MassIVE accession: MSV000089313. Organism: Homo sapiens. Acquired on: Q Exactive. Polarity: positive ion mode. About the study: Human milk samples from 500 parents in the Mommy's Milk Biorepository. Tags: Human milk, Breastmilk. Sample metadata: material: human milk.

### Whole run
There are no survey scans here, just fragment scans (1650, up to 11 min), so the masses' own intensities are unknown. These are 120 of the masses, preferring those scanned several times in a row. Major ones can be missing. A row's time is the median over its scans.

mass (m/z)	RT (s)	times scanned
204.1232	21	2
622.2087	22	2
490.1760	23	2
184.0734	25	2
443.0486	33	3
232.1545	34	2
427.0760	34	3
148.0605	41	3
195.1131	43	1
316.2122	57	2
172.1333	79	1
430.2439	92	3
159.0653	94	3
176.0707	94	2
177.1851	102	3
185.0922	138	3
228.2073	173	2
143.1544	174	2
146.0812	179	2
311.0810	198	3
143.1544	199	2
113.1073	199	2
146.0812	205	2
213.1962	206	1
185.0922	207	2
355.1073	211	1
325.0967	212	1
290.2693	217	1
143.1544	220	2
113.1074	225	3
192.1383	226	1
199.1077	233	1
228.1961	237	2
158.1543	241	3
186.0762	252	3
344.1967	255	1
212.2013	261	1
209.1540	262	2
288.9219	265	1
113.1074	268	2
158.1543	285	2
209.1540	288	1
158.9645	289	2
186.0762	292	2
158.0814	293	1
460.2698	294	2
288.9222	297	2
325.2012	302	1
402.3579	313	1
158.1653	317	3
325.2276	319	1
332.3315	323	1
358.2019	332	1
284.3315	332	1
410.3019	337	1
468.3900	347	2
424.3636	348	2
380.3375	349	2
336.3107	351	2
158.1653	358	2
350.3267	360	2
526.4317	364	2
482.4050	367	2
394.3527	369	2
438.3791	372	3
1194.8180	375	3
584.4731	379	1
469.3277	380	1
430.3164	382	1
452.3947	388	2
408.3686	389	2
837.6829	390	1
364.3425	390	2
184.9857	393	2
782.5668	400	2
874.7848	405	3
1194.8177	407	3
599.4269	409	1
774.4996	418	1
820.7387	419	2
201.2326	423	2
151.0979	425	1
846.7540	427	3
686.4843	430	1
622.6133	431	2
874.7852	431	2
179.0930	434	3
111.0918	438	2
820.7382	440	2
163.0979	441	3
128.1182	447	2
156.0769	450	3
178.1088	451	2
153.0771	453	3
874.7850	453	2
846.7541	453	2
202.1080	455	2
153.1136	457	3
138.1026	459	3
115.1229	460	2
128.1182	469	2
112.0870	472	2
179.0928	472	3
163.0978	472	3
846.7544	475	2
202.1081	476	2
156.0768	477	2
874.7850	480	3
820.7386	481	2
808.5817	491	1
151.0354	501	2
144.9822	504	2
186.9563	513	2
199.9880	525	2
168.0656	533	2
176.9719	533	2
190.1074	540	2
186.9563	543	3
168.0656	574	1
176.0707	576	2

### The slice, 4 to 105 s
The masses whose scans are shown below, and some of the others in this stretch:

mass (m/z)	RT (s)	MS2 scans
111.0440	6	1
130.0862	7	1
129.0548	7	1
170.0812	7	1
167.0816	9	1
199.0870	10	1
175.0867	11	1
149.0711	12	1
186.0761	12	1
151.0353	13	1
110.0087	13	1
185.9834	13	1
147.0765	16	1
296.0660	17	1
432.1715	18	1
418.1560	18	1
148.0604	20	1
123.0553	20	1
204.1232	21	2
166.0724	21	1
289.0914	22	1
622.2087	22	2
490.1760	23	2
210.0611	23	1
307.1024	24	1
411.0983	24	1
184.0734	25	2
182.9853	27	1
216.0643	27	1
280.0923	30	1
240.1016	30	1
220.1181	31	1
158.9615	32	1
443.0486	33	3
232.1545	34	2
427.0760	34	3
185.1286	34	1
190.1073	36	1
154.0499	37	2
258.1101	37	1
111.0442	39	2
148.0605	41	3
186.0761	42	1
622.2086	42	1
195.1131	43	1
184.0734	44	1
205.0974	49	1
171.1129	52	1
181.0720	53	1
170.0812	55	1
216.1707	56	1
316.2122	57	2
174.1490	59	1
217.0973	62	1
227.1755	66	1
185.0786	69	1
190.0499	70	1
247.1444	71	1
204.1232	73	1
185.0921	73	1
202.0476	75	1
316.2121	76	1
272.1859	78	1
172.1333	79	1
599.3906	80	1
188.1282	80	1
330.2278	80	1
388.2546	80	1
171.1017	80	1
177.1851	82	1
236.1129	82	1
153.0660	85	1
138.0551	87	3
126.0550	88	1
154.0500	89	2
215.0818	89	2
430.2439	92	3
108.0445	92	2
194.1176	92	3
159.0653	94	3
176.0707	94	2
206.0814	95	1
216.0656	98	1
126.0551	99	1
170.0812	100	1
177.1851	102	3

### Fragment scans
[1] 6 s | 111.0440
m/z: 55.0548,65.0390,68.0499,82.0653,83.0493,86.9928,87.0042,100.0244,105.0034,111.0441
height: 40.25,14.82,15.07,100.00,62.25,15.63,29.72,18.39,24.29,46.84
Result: Ion C6H7O2+, likely [M+H]+ of C6H6O2; structure open.

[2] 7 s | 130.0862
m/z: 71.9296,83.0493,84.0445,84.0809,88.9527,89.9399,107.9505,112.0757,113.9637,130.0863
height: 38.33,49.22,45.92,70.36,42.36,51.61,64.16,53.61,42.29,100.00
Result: Ion C6H12NO2+, likely [M+H]+ of C6H11NO2; structure open. (p = 0.82).
Peak assignments:
- 130.0863 = C6H12NO2+ (precursor)
- 112.0757 = C6H10NO+ (H2O lost)
- 84.0809 = C5H10N+ (CH2O2 lost)
- 84.0445 = C4H6NO+ (C2H6O lost)
- 83.0493 = C5H7O+ (CH5NO lost)

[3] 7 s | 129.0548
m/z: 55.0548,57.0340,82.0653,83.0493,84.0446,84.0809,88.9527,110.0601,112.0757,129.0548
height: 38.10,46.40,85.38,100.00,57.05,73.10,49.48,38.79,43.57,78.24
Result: Losses from the precursor: CH2O2 to 83.0493, C2H2O3 to 55.0548. By mass alone: 84.0446 C4H6NO+, 83.0493 C5H7O+, 57.0340 C3H5O+, 55.0548 C4H7+. Often a marker: 84.0446 (glutamate or glutamine fragment); isomers are possible.

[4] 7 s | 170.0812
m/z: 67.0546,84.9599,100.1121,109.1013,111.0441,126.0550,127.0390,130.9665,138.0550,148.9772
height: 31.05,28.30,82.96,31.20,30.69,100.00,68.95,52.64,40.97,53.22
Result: Best ion formula, uncertain: C8H12NO3+. A better scan would help confirm this. (p = 0.80).
Peak assignments:
- 138.0550 = C7H8NO2+ (CH4O lost)
- 127.0390 = C6H7O3+ (C2H5N lost)
- 126.0550 = C6H8NO2+ (C2H4O lost)
- 111.0441 = C6H7O2+ (C2H5NO lost)
- 67.0546 = C5H7+

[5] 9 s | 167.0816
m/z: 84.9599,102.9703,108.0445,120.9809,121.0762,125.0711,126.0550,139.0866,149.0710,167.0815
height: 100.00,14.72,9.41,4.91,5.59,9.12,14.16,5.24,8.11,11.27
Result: Ion C8H11N2O2+, likely [M+H]+ of C8H10N2O2; structure open. Some main peaks are unassigned, so the spectrum may be mixed.

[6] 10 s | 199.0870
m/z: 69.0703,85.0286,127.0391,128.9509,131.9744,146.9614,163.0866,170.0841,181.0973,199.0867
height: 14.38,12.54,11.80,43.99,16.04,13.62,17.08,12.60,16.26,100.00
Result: By mass alone: 69.0703 C5H9+.

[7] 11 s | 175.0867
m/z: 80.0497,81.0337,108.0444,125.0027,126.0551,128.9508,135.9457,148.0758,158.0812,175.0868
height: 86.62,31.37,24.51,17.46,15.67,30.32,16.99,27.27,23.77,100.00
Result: Best ion formula, uncertain: C10H11N2O+. (p = 0.81).
Peak assignments:
- 175.0868 = C10H11N2O+ (precursor)
- 148.0758 = C9H10NO+ (HCN lost)
- 108.0444 = C6H6NO+ (C4H5N lost)
- 81.0337 = C5H5O+ (C5H6N2 lost)
- 80.0497 = C5H6N+ (C5H5NO lost)

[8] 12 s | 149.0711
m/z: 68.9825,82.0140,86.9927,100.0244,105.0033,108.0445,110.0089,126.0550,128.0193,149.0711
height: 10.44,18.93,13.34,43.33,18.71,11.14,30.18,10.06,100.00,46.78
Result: Composition C8H9N2O+; not identified further. A better scan would help confirm this. Some main peaks are unassigned, so the spectrum may be mixed.

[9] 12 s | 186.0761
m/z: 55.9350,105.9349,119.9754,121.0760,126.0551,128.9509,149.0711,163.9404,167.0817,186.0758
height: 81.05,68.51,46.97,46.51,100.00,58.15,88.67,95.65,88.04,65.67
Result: Composition C8H12NO4+; not identified further. A better scan would help confirm this. Some main peaks are unassigned, so the spectrum may be mixed.

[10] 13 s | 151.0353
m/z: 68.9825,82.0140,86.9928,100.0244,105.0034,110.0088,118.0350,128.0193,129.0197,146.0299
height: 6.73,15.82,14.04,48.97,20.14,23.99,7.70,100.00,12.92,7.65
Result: Likely magnesium adduct ion: MgC5H7N2O2+. (p = 0.79)

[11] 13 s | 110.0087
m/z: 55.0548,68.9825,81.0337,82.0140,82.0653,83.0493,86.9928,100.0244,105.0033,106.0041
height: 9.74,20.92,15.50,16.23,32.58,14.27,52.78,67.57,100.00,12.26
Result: Likely magnesium adduct ion: MgC3H4NO2+. (p = 0.96)

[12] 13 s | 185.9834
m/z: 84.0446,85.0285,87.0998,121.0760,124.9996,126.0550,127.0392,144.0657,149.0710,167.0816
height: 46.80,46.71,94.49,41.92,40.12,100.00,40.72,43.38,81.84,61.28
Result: Likely inorganic or metal-containing ion. A better scan would help confirm this. (p = 0.78)

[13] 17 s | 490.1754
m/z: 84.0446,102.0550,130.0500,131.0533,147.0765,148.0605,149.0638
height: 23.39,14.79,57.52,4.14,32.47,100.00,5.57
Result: Likely magnesium adduct ion: MgC17H30N4O11+. (p = 0.56)

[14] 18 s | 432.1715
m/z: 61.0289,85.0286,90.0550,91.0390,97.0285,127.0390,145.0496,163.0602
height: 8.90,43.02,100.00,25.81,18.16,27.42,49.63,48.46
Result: Best ion formula, uncertain: C15H30NO13+. (p = 0.58).
Peak assignments:
- 163.0602 = C6H11O5+
- 145.0496 = C6H9O4+
- 127.0390 = C6H7O3+
- 97.0285 = C5H5O2+
- 91.0390 = C3H7O3+
- 85.0286 = C4H5O2+
- 61.0289 = C2H5O2+

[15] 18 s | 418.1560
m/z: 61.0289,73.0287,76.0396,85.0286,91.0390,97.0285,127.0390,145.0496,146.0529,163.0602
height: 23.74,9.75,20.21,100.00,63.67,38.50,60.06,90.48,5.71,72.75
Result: Composition C14H28NO13+; not identified further. (p = 0.93).
Peak assignments:
- 163.0602 = C6H11O5+
- 145.0496 = C6H9O4+
- 127.0390 = C6H7O3+
- 97.0285 = C5H5O2+
- 91.0390 = C3H7O3+
- 85.0286 = C4H5O2+
- 73.0287 = C3H5O2+
- 61.0289 = C2H5O2+

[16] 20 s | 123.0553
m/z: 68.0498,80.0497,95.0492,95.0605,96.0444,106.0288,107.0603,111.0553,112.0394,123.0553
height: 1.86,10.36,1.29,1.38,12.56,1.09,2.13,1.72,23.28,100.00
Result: Ion C6H7N2O+, likely [M+H]+ of C6H6N2O; structure open.

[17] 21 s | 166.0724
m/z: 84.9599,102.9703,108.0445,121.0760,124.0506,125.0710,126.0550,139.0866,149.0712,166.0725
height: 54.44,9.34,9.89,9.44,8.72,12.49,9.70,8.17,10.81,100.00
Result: Composition C6H8N5O+; not identified further. A better scan would help confirm this.

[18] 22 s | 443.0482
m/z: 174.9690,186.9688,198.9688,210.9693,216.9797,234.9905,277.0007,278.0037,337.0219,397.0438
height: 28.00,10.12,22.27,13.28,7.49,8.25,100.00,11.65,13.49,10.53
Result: Losses from the precursor: CH2O2 to 397.0438.

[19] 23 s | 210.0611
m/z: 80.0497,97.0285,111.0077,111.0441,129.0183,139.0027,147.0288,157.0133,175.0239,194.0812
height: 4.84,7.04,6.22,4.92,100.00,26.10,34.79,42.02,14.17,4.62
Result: Likely Citric acid, O=C(O)CC(O)(CC(=O)O)C(=O)O (C6H8O7, [M+NH4]+). (p = 0.89). Class: Carboxylic acids and derivatives.
Peak assignments:
- 175.0239 = C6H7O6+ (H2O + NH3 lost)
- 157.0133 = C6H5O5+ (2 H2O + NH3 lost)
- 147.0288 = C5H7O5+ (CH5NO2 lost)
- 129.0183 = C5H5O4+
- 111.0077 = C5H3O3+
- 97.0285 = C5H5O2+
Possible structures for C6H8O7 [M+NH4]+ (probability):
- Citric acid, O=C(O)CC(O)(CC(=O)O)C(=O)O, p=0.89
- something else, p=0.11

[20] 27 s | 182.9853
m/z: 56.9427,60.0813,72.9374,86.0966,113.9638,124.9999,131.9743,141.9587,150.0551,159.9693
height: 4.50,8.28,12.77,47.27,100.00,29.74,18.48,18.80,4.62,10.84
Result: Likely inorganic or metal-containing ion. (p = 0.80)

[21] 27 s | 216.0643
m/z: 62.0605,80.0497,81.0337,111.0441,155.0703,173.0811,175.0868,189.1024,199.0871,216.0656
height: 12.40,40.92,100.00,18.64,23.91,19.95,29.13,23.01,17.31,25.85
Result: Best ion formula, uncertain: C10H11NNaO3+. This ion alone may not settle the call. (p = 0.70).
Peak assignments:
- 216.0656 = C10H11NNaO3+ (precursor)
- 111.0441 = C6H7O2+
- 81.0337 = C5H5O+
- 80.0497 = C5H6N+
- 62.0605 = C2H8NO+

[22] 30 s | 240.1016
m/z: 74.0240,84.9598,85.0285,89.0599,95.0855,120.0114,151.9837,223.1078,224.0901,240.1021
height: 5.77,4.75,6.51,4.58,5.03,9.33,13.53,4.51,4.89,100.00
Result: By mass alone: 89.0599 C4H9O2+, 85.0285 C4H5O2+, 74.0240 C2H4NO2+. Often a marker: 89.0599 (polyethylene glycol unit); isomers are possible.

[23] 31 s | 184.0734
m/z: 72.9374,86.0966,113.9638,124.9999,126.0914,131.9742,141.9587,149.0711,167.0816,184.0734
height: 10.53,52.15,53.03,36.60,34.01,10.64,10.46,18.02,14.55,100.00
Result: Composition C5H15NO4P+; not identified further.

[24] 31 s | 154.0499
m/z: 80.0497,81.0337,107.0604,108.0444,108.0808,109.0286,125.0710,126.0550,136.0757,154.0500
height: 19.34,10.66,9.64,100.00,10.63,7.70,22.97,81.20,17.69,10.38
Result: Ion C7H8NO3+, likely [M+H]+ of C7H7NO3; structure open. (p = 0.81).
Peak assignments:
- 154.0500 = C7H8NO3+ (precursor)
- 126.0550 = C6H8NO2+ (CO lost)
- 109.0286 = C6H5O2+ (CH3NO lost)
- 108.0444 = C6H6NO+ (CH2O2 lost)
- 81.0337 = C5H5O+ (C2H3NO2 lost)
- 80.0497 = C5H6N+ (C2H2O3 lost)

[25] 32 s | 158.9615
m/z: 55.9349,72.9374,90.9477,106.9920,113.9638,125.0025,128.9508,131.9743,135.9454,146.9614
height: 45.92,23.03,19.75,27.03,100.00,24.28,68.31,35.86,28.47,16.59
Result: Likely salt cluster ion. (p = 0.80)

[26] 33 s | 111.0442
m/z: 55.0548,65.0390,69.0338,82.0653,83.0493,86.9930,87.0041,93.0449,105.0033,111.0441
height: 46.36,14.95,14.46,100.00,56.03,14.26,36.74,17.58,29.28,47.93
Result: Ion C6H7O2+, likely [M+H]+ of C6H6O2; structure open.

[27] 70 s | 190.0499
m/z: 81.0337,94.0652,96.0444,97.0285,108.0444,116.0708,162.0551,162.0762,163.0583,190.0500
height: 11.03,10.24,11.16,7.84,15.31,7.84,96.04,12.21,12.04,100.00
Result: Ion C10H8NO3+, likely [M+H]+ of C10H7NO3; structure open. (p = 0.90).
Peak assignments:
- 190.0500 = C10H8NO3+ (precursor)
- 162.0551 = C9H8NO2+ (CO lost)
- 108.0444 = C6H6NO+ (C4H2O2 lost)
- 97.0285 = C5H5O2+ (C5H3NO lost)
- 81.0337 = C5H5O+
Possible structures for C10H7NO3 [M+H]+ (probability):
- Kynurenic acid, O=C(O)c1cc(=O)c2ccccc2[nH]1, p=0.26
- 8-hydroxy-2-methylquinoline-5,6-dione, Cc1ccc2c(n1)C(O)=CC(=O)C2=O, p=0.05
- something else, p=0.69

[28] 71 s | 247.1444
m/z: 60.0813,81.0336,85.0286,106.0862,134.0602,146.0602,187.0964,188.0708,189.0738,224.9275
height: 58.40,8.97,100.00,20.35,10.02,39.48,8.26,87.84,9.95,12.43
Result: Composition C14H19N2O2+; not identified further. (p = 1.00).
Peak assignments:
- 188.0708 = C11H10NO2+ (C3H9N lost)
- 146.0602 = C9H8NO+
- 134.0602 = C8H8NO+
- 106.0862 = C4H12NO2+
- 85.0286 = C4H5O2+
- 81.0336 = C5H5O+
- 60.0813 = C3H10N+

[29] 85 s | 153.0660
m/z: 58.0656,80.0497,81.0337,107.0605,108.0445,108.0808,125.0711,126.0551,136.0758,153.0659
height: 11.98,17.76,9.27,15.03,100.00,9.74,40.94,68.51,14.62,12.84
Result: Ion C7H9N2O2+, likely [M+H]+ of C7H8N2O2; structure open. (p = 0.85).
Peak assignments:
- 153.0659 = C7H9N2O2+ (precursor)
- 126.0551 = C6H8NO2+ (HCN lost)
- 125.0711 = C6H9N2O+ (CO lost)
- 108.0445 = C6H6NO+ (CH3NO lost)
- 107.0605 = C6H7N2+ (CH2O2 lost)
- 81.0337 = C5H5O+ (C2H4N2O lost)
- 80.0497 = C5H6N+ (C2H3NO2 lost)

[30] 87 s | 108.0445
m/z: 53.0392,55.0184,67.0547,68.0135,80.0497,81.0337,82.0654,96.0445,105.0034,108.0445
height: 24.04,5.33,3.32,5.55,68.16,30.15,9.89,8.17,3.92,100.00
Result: Composition C6H6NO+; not identified further. (p = 0.99).
Peak assignments:
- 108.0445 = C6H6NO+ (precursor)
- 81.0337 = C5H5O+ (HCN lost)
- 80.0497 = C5H6N+ (CO lost)
- 68.0135 = C3H2NO+ (C3H4 lost)
- 55.0184 = C3H3O+ (C3H3N lost)
- 53.0392 = C4H5+ (C2HNO lost)

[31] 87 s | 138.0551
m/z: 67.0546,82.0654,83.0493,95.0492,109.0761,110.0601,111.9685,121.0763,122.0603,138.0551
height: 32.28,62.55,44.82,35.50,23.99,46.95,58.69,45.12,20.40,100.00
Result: Composition C7H8NO2+; not identified further. (p = 0.99).
Peak assignments:
- 138.0551 = C7H8NO2+ (precursor)
- 110.0601 = C6H8NO+ (CO lost)
- 95.0492 = C6H7O+ (HNCO lost)
- 83.0493 = C5H7O+ (C2HNO lost)
- 82.0654 = C5H8N+ (C2O2 lost)
- 67.0546 = C5H7+ (C2HNO2 lost)

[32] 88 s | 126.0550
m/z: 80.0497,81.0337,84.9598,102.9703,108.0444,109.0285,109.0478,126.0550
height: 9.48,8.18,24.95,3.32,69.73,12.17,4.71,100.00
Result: Ion C6H8NO2+, likely [M+H]+ of C6H7NO2; structure open. (p = 0.96). Class: Phenols.
Peak assignments:
- 126.0550 = C6H8NO2+ (precursor)
- 109.0285 = C6H5O2+ (NH3 lost)
- 108.0444 = C6H6NO+ (H2O lost)
- 81.0337 = C5H5O+ (CH3NO lost)
- 80.0497 = C5H6N+ (CH2O2 lost)
Possible structures for C6H7NO2 [M+H]+ (probability):
- 4-aminobenzene-1,3-diol, Nc1ccc(O)cc1O, p=0.06
- 4-Aminocatechol, Nc1ccc(O)c(O)c1, p=0.06
- 3-aminobenzene-1,2-diol, Nc1cccc(O)c1O, p=0.06
- 2-aminobenzene-1,3-diol, Nc1c(O)cccc1O, p=0.05
- aminohydroquinone, Nc1cc(O)ccc1O, p=0.04
- something else, p=0.73

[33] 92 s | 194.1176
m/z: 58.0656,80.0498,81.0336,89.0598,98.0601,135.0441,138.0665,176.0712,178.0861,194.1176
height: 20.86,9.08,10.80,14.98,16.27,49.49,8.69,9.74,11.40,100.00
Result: Composition C11H16NO2+; not identified further. (p = 0.99).
Peak assignments:
- 194.1176 = C11H16NO2+ (precursor)
- 178.0861 = C10H12NO2+ (CH4 lost)
- 135.0441 = C8H7O2+ (C3H9N lost)
- 98.0601 = C5H8NO+ (C6H8O lost)
- 81.0336 = C5H5O+
- 80.0498 = C5H6N+
- 58.0656 = C3H8N+
Possible structures (probability):
- (3-carboxyphenyl)methyl-trimethylazanium, C[N+](C)(C)Cc1cccc(C(=O)O)c1 as [M]+, p=0.21
- (4-carboxyphenyl)methyl-trimethylazanium, C[N+](C)(C)Cc1ccc(C(=O)O)cc1 as [M]+, p=0.15
- 1,3-Benzodioxolylbutanamine, CCC(N)Cc1ccc2c(c1)OCO2 as [M+H]+, p=0.08
- C[N+](C)(C)Cc1ccc2c(c1)OCO2 as [M]+ (in silico), p=0.03
- something else, p=0.53

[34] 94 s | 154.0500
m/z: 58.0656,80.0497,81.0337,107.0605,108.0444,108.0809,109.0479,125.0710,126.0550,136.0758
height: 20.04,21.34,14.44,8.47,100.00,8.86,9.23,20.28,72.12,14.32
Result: Ion C7H8NO3+, likely [M+H]+ of C7H7NO3; structure open. (p = 0.81).
Peak assignments:
- 126.0550 = C6H8NO2+ (CO lost)
- 108.0444 = C6H6NO+ (CH2O2 lost)
- 81.0337 = C5H5O+ (C2H3NO2 lost)
- 80.0497 = C5H6N+ (C2H2O3 lost)

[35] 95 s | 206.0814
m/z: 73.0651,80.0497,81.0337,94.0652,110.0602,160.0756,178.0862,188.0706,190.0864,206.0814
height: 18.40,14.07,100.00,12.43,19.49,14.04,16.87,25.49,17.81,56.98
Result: Ion C11H12NO3+, likely [M+H]+ of C11H11NO3; structure open. (p = 0.72).
Peak assignments:
- 206.0814 = C11H12NO3+ (precursor)
- 188.0706 = C11H10NO2+ (H2O lost)
- 178.0862 = C10H12NO2+ (CO lost)
- 160.0756 = C10H10NO+ (CH2O2 lost)
- 110.0602 = C6H8NO+ (C5H4O2 lost)
- 94.0652 = C6H8N+
- 81.0337 = C5H5O+
- 80.0497 = C5H6N+
Possible structures for C11H11NO3 [M+H]+ (probability):
- N,N-bis(furan-2-ylmethyl)formamide, O=CN(Cc1ccco1)Cc1ccco1, p=0.16
- [5-(furan-2-ylmethyliminomethyl)furan-2-yl]methanol, OCc1ccc(C=NCc2ccco2)o1, p=0.04
- something else, p=0.80

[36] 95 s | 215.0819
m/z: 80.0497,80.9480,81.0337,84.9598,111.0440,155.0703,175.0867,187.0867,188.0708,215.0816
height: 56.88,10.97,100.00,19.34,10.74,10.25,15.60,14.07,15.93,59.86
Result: Composition C12H11N2O2+; not identified further. (p = 0.98).
Peak assignments:
- 215.0816 = C12H11N2O2+ (precursor)
- 188.0708 = C11H10NO2+ (HCN lost)
- 187.0867 = C11H11N2O+ (CO lost)
- 111.0440 = C6H7O2+
- 81.0337 = C5H5O+
- 80.0497 = C5H6N+

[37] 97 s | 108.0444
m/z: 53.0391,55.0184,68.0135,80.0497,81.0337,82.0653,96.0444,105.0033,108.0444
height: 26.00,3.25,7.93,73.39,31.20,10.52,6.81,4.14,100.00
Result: Composition C6H6NO+; not identified further. (p = 0.99).
Peak assignments:
- 108.0444 = C6H6NO+ (precursor)
- 81.0337 = C5H5O+ (HCN lost)
- 80.0497 = C5H6N+ (CO lost)
- 68.0135 = C3H2NO+ (C3H4 lost)
- 55.0184 = C3H3O+ (C3H3N lost)
- 53.0391 = C4H5+ (C2HNO lost)

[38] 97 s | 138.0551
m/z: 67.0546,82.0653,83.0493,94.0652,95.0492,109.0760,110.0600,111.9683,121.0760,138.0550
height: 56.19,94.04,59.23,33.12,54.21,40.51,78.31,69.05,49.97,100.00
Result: Composition C7H8NO2+; not identified further. (p = 0.99).
Peak assignments:
- 138.0550 = C7H8NO2+ (precursor)
- 110.0600 = C6H8NO+ (CO lost)
- 95.0492 = C6H7O+ (HNCO lost)
- 94.0652 = C6H8N+ (CO2 lost)
- 83.0493 = C5H7O+ (C2HNO lost)
- 82.0653 = C5H8N+ (C2O2 lost)
- 67.0546 = C5H7+ (C2HNO2 lost)

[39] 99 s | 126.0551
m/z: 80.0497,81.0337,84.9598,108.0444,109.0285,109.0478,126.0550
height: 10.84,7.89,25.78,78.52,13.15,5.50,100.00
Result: Ion C6H8NO2+, likely [M+H]+ of C6H7NO2; structure open. (p = 0.96). Class: Phenols.
Peak assignments:
- 126.0550 = C6H8NO2+ (precursor)
- 109.0285 = C6H5O2+ (NH3 lost)
- 108.0444 = C6H6NO+ (H2O lost)
- 81.0337 = C5H5O+ (CH3NO lost)
- 80.0497 = C5H6N+ (CH2O2 lost)
Possible structures for C6H7NO2 [M+H]+ (probability):
- 4-aminobenzene-1,3-diol, Nc1ccc(O)cc1O, p=0.06
- 4-Aminocatechol, Nc1ccc(O)c(O)c1, p=0.06
- 3-aminobenzene-1,2-diol, Nc1cccc(O)c1O, p=0.06
- 2-aminobenzene-1,3-diol, Nc1c(O)cccc1O, p=0.05
- aminohydroquinone, Nc1cc(O)ccc1O, p=0.04
- something else, p=0.73

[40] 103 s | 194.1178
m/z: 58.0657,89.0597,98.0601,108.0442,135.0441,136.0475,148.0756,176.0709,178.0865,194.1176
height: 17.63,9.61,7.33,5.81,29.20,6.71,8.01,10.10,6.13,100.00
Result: Composition C11H16NO2+; not identified further. (p = 0.99).
Peak assignments:
- 194.1176 = C11H16NO2+ (precursor)
- 178.0865 = C10H12NO2+ (CH4 lost)
- 148.0756 = C9H10NO+ (C2H6O lost)
- 135.0441 = C8H7O2+ (C3H9N lost)
- 108.0442 = C6H6NO+ (C5H10O lost)
- 98.0601 = C5H8NO+ (C6H8O lost)
- 58.0657 = C3H8N+
Possible structures (probability):
- (3-carboxyphenyl)methyl-trimethylazanium, C[N+](C)(C)Cc1cccc(C(=O)O)c1 as [M]+, p=0.22
- (4-carboxyphenyl)methyl-trimethylazanium, C[N+](C)(C)Cc1ccc(C(=O)O)cc1 as [M]+, p=0.15
- 1,3-Benzodioxolylbutanamine, CCC(N)Cc1ccc2c(c1)OCO2 as [M+H]+, p=0.08
- C[N+](C)(C)Cc1ccc2c(c1)OCO2 as [M]+ (in silico), p=0.03
- something else, p=0.52

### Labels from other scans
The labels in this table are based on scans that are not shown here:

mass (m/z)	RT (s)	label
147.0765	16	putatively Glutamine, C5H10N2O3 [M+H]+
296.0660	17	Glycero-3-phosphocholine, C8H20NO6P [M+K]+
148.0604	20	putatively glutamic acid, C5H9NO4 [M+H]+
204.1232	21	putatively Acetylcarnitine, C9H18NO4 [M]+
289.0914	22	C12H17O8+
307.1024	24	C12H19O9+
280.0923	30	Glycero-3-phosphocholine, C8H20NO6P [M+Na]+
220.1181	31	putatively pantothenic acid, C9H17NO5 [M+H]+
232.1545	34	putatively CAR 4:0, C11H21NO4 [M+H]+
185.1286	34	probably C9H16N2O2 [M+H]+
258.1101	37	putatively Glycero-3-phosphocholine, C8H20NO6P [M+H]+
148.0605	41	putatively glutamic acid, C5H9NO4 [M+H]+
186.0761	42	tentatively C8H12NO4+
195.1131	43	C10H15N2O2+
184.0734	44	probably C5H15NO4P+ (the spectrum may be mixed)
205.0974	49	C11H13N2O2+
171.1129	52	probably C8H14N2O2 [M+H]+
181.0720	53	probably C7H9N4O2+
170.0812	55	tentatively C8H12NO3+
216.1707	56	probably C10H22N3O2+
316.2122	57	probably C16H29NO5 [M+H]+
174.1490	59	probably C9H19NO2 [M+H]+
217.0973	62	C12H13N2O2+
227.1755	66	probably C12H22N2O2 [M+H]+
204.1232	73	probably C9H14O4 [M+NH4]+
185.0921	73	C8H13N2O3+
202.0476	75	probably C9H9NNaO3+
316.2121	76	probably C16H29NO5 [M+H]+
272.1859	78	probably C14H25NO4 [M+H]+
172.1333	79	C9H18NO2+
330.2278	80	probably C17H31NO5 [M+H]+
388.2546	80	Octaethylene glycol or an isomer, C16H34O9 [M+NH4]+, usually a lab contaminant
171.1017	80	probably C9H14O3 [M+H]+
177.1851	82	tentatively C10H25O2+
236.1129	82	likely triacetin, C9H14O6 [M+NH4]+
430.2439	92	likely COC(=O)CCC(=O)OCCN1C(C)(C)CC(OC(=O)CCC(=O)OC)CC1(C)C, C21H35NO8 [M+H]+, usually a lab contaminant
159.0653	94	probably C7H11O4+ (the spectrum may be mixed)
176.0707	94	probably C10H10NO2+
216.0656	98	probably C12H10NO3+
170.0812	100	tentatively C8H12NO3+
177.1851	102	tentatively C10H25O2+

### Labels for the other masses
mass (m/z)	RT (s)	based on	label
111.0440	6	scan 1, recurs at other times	probably C6H6O2 [M+H]+ (perhaps background, or a peak's tail)
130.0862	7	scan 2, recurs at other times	probably C6H11NO2 [M+H]+ (perhaps background, or a peak's tail)
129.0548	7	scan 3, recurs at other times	unknown (perhaps background, or a peak's tail)
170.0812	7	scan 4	tentatively C8H12NO3+
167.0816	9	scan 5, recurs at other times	probably C8H10N2O2 [M+H]+ (the spectrum may be mixed) (perhaps background, or a peak's tail)
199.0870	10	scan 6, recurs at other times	unknown (perhaps background, or a peak's tail)
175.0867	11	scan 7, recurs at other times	tentatively C10H11N2O+ (perhaps background, or a peak's tail)
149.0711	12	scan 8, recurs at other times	probably C8H9N2O+ (the spectrum may be mixed) (perhaps background, or a peak's tail)
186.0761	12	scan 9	probably C8H12NO4+ (the spectrum may be mixed)
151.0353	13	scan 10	probably a magnesium adduct ion
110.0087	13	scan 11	probably a magnesium adduct ion
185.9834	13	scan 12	probably an inorganic or metal-containing ion
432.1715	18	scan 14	tentatively C15H30NO13+
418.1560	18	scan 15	C14H28NO13+
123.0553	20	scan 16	probably C6H6N2O [M+H]+
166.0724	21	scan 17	probably C6H8N5O+
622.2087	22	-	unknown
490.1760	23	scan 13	probably a magnesium adduct ion
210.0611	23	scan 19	likely Citric acid, C6H8O7 [M+NH4]+
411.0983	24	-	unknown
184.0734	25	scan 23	probably C5H15NO4P+
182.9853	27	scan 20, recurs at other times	probably an inorganic or metal-containing ion (perhaps background, or a peak's tail)
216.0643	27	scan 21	tentatively C10H11NNaO3+
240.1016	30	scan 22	unknown
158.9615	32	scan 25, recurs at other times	probably a salt cluster ion (perhaps background, or a peak's tail)
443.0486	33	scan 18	unknown
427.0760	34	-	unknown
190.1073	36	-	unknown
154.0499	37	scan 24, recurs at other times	probably C7H7NO3 [M+H]+ (perhaps background, or a peak's tail)
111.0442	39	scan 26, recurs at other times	probably C6H6O2 [M+H]+ (perhaps background, or a peak's tail)
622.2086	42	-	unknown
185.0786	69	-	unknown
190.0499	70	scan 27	probably C10H7NO3 [M+H]+
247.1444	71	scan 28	C14H19N2O2+
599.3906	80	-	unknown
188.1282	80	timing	probably [M+NH4]+ of the molecule that gives 171.1017 (C9H14O3)
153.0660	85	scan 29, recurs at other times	probably C7H8N2O2 [M+H]+ (perhaps background, or a peak's tail)
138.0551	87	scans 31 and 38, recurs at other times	C7H8NO2+ (perhaps background, or a peak's tail)
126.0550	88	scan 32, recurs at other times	probably C6H7NO2 [M+H]+ (perhaps background, or a peak's tail)
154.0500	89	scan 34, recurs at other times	probably C7H7NO3 [M+H]+ (perhaps background, or a peak's tail)
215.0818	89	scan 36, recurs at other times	C12H11N2O2+ (perhaps background, or a peak's tail)
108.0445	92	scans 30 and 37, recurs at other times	C6H6NO+ (perhaps background, or a peak's tail)
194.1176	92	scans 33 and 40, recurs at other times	C11H16NO2+ (perhaps background, or a peak's tail)
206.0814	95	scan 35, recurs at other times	probably C11H11NO3 [M+H]+ (perhaps background, or a peak's tail)
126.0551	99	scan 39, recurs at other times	probably C6H7NO2 [M+H]+ (perhaps background, or a peak's tail)

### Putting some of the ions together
- At 80 s, 2 masses probably come from one molecule, C9H14O3: 171.1017 [M+H]+ and 188.1282 [M+NH4]+.